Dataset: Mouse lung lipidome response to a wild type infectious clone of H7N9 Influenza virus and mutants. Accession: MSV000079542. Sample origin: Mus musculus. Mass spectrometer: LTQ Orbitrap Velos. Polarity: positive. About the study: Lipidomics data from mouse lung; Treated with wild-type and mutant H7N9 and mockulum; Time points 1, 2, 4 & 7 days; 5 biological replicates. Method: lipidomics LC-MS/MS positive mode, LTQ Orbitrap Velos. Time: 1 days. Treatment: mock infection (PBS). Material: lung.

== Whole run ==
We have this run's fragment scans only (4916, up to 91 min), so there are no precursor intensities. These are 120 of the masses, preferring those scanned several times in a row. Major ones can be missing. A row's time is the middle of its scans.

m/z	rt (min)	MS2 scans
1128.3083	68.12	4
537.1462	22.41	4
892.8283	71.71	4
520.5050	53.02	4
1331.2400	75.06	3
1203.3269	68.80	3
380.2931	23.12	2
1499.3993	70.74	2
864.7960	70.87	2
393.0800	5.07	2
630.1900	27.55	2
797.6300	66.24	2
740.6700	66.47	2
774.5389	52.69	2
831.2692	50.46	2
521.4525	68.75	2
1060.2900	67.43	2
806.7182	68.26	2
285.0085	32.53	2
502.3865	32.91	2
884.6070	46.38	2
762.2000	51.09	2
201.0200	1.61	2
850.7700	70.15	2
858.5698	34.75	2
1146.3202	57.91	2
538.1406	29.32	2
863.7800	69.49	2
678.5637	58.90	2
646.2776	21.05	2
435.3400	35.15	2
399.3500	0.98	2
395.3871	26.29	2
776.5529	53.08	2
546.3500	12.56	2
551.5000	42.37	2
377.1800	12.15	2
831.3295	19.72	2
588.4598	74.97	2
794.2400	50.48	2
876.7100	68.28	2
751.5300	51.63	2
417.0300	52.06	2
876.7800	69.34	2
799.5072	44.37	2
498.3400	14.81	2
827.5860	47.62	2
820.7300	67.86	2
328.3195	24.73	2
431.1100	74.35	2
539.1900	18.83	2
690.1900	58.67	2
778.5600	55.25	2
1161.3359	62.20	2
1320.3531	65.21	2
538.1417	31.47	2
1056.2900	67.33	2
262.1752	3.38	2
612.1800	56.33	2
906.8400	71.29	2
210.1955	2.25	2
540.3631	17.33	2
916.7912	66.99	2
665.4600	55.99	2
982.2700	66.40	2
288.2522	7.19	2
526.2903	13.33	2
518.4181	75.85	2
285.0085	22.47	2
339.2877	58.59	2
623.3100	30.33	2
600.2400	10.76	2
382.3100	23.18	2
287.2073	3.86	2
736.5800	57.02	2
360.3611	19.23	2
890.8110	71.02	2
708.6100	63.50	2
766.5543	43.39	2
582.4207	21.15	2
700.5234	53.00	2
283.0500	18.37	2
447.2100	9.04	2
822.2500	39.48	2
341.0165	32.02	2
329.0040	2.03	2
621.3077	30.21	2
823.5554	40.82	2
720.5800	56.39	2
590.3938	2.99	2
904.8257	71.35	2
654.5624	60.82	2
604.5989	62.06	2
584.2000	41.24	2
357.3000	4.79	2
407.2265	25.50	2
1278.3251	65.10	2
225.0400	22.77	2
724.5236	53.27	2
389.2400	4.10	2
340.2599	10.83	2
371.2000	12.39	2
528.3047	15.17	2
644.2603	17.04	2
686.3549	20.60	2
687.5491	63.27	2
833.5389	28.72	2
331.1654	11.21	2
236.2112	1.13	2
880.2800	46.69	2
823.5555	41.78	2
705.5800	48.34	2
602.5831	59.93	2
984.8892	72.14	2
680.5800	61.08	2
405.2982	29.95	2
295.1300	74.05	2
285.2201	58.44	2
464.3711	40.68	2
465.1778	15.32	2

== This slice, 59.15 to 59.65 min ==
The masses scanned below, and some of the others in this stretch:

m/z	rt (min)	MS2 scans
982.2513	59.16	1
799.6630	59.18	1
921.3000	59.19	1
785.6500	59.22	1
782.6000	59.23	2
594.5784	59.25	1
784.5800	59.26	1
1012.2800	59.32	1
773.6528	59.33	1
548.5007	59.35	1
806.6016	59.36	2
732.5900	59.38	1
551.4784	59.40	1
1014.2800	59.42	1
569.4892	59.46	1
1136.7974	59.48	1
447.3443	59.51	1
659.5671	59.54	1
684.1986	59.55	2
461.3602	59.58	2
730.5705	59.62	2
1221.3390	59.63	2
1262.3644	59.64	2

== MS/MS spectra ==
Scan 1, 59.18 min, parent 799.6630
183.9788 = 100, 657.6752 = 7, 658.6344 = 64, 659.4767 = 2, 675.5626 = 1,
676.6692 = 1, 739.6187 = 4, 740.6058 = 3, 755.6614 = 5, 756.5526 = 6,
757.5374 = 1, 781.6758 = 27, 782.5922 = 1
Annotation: Best ion formula, uncertain: C46H92N2O6P+. This scan alone may not settle the call.

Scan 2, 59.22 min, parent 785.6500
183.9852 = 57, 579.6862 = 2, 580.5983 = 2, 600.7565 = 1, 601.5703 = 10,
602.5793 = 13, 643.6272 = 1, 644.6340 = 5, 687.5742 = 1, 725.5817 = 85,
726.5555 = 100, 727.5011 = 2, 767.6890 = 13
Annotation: Best ion formula, uncertain: C45H90N2O6P+. This scan alone may not settle the call. Some main peaks are unassigned, so the spectrum may be mixed.

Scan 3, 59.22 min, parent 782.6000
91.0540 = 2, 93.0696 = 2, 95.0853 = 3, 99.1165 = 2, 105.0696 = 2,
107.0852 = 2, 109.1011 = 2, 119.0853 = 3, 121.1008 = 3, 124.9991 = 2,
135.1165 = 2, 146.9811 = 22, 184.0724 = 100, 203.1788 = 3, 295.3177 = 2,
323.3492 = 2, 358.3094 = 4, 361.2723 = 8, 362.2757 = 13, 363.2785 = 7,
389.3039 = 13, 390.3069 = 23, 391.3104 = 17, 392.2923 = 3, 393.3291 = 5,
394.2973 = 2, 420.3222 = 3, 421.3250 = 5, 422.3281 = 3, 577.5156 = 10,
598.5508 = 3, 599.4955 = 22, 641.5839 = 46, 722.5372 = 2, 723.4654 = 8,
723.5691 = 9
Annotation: Best ion formula, uncertain: C45H85NO7P+. Class: Glycerophospholipids.
Assigned peaks:
184.0724 C5H15NO4P+
358.3094 C24H40NO+
361.2723 C23H37O3+
389.3039 C25H41O3+
577.5156 C37H69O4+
641.5839 C43H77O3+
723.5691 C43H80O6P+

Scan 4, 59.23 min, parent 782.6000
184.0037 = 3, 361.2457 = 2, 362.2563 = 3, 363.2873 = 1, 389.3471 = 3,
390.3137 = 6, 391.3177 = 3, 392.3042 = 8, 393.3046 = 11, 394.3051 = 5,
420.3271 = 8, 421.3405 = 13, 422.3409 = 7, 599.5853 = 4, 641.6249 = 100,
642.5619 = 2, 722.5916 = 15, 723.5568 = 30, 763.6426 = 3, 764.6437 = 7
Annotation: Best ion formula, uncertain: C45H85NO7P+. This scan alone may not settle the call.

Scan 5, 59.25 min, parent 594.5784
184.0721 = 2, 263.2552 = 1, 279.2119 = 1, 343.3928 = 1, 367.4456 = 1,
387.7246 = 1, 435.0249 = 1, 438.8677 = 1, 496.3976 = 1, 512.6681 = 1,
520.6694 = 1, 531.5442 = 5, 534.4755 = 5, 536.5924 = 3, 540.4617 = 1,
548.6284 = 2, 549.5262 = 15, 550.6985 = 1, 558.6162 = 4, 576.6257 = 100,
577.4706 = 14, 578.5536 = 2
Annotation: Best ion formula, uncertain: C38H76NO3+. This scan alone may not settle the call. Some main peaks are unassigned, so the spectrum may be mixed.

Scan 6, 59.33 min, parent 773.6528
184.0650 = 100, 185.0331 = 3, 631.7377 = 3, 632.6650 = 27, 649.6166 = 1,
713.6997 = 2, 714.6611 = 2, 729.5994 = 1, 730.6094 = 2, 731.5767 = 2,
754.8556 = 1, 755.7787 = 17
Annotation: Tentatively the lipid SM 39:1;O2 (C44H89N2O6P, [M+H]+). This scan alone may not settle the call.
Assigned peaks:
632.6650 C43H86NO+

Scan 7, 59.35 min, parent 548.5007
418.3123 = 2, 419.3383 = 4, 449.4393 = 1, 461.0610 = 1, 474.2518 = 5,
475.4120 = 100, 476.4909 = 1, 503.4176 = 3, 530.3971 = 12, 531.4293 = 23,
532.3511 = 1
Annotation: [M+NH4]+ of C35H62O3; probably Irganox 1076, CCCCCCCCCCCCCCCCCCOC(=O)CCc1cc(C(C)(C)C)c(O)c(C(C)(C)C)c1 or a near isomer. Class: Fatty Acyls. This scan alone may not settle the call.
Assigned peaks:
475.4120 C31H55O3+

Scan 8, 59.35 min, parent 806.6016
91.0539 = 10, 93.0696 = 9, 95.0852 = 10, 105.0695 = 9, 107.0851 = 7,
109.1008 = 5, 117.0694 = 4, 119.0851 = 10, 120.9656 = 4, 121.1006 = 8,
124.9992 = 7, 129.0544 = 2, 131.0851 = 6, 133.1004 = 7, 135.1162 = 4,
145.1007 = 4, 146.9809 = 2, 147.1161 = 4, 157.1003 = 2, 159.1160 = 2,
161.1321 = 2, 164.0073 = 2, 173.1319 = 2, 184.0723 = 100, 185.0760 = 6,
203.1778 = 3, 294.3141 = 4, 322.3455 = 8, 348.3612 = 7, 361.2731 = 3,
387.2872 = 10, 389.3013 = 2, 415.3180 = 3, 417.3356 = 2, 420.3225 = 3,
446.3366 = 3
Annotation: Best ion formula, uncertain: C47H85NO7P+.
Assigned peaks:
91.0539 C7H7+
93.0696 C7H9+
95.0852 C7H11+
105.0695 C8H9+
107.0851 C8H11+
109.1008 C8H13+
117.0694 C9H9+
119.0851 C9H11+
121.1006 C9H13+
124.9992 C2H6O4P+
131.0851 C10H11+
133.1004 C10H13+
147.1161 C11H15+
184.0723 C5H15NO4P+
294.3141 C20H40N+
322.3455 C22H44N+
348.3612 C24H46N+
387.2872 C25H39O3+

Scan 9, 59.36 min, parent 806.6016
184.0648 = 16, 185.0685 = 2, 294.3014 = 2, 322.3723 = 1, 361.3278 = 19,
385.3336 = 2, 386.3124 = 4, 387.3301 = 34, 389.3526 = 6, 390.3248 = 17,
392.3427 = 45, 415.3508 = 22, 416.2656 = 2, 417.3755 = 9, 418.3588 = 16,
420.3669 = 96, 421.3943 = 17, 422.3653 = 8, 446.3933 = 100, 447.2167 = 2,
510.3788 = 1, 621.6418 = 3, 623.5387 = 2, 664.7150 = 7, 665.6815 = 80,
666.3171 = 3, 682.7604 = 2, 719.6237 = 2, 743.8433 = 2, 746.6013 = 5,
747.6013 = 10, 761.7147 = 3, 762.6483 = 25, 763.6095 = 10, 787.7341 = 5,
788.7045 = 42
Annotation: Best ion formula, uncertain: C47H85NO7P+.

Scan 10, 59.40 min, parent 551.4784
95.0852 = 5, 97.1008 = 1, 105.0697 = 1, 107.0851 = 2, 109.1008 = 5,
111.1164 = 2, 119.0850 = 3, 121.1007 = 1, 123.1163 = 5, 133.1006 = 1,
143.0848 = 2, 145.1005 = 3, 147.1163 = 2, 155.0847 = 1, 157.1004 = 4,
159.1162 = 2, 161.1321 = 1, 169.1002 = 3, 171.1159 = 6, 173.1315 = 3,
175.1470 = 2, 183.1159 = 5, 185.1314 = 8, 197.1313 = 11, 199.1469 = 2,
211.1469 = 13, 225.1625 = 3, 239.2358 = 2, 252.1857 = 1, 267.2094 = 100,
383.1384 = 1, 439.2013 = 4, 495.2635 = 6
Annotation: Best ion formula, uncertain: C38H63O2+.
Structure candidates for C38H62O2 [M+H]+, most likely first:
CCCCCCCCCCCCCCCCCC(=O)OCC=C(C)C=CC=C(C)C=CC1=C(C)C=CCC1(C)C (in silico), p=18%
none of these, p=82%
Assigned peaks:
95.0852 C7H11+
109.1008 C8H13+
123.1163 C9H15+
171.1159 C13H15+
183.1159 C14H15+
185.1314 C14H17+
197.1313 C15H17+
211.1469 C16H19+
267.2094 C20H27+

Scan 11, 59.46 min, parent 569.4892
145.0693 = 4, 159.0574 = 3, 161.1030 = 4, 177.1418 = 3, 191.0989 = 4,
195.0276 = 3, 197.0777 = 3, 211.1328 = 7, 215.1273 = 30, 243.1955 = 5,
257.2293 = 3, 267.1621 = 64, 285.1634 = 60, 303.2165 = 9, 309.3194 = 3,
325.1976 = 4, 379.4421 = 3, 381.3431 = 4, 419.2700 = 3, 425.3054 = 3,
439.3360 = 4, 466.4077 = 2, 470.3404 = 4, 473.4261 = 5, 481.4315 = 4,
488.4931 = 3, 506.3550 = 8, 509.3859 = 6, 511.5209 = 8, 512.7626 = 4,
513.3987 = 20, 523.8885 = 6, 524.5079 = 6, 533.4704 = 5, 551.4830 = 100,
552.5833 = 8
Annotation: Best ion formula, uncertain: C38H65O3+.

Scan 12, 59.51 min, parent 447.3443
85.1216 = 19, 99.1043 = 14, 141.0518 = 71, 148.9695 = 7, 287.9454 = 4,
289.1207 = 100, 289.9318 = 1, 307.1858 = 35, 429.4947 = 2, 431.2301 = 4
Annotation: Best ion formula, uncertain: C28H47O4+. This scan alone may not settle the call. Some main peaks are unassigned, so the spectrum may be mixed.

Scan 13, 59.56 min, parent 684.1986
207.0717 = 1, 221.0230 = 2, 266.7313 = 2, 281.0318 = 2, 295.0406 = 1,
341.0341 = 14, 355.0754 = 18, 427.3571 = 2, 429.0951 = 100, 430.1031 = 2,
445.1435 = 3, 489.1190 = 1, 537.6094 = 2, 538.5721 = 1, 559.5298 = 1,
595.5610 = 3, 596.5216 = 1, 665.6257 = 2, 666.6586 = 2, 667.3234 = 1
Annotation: Likely siloxane background ion. This scan alone may not settle the call.

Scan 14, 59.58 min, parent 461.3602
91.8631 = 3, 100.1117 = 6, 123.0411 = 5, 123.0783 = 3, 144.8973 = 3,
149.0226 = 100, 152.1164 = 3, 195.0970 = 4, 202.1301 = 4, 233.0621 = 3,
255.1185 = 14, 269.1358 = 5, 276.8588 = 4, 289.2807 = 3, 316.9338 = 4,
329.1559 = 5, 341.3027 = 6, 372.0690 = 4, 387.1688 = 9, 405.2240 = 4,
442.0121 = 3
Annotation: Likely formula C29H48O4 ([M+H]+, ion C29H49O4+). Class: Benzene and substituted derivatives. This scan alone may not settle the call.
Structure candidates for C29H48O4 [M+H]+, most likely first:
1-O-decyl 2-O-undecyl benzene-1,2-dicarboxylate, CCCCCCCCCCCOC(=O)c1ccccc1C(=O)OCCCCCCCCCC, p=18%
2-henicosoxycarbonylbenzoic acid, CCCCCCCCCCCCCCCCCCCCCOC(=O)c1ccccc1C(=O)O, p=7%
1-O-decyl 2-O-(9-methyldecyl) benzene-1,2-dicarboxylate, CCCCCCCCCCOC(=O)c1ccccc1C(=O)OCCCCCCCCC(C)C, p=3%
none of these, p=72%
Assigned peaks:
149.0226 C8H5O3+
341.3027 C21H41O3+

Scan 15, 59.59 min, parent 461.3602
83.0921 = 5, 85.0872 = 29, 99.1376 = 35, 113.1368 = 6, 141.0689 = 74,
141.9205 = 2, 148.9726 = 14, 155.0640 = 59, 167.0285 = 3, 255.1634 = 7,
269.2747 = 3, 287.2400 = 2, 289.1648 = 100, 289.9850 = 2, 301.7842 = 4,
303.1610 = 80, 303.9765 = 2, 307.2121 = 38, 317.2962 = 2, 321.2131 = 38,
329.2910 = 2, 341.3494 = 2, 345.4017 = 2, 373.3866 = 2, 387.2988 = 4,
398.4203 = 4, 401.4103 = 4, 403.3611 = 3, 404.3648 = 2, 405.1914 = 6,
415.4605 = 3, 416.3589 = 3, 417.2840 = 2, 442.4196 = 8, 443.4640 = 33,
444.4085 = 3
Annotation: The ion is C29H49O4+. This scan alone may not settle the call. Some main peaks are unassigned, so the spectrum may be mixed.

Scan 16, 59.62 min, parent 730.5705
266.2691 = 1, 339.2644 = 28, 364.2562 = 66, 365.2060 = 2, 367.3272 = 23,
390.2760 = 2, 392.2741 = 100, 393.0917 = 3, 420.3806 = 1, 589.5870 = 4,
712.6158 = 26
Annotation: The ion is C41H81NO7P+.

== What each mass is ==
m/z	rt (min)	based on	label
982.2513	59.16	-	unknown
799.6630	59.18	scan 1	tentatively C46H92N2O6P+
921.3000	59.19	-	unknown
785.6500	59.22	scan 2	tentatively C45H90N2O6P+ (the spectrum may be mixed)
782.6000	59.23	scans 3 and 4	tentatively C45H85NO7P+
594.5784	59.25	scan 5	tentatively C38H76NO3+ (the spectrum may be mixed)
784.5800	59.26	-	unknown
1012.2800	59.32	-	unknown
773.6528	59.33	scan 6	tentatively SM 39:1;O2, C44H89N2O6P [M+H]+
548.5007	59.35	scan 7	likely Irganox 1076 or an isomer, C35H62O3 [M+NH4]+, usually a lab contaminant
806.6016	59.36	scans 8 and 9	tentatively C47H85NO7P+
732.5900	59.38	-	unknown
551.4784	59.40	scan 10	tentatively C38H63O2+
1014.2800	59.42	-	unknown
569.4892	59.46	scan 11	tentatively C38H65O3+
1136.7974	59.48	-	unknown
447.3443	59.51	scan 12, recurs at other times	tentatively C28H47O4+ (the spectrum may be mixed) (perhaps background, or a peak's tail)
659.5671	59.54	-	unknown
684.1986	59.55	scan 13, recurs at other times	probably a siloxane background ion (perhaps background, or a peak's tail)
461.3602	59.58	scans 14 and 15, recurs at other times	probably C29H48O4 [M+H]+ (perhaps background, or a peak's tail)
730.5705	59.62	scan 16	probably C41H81NO7P+
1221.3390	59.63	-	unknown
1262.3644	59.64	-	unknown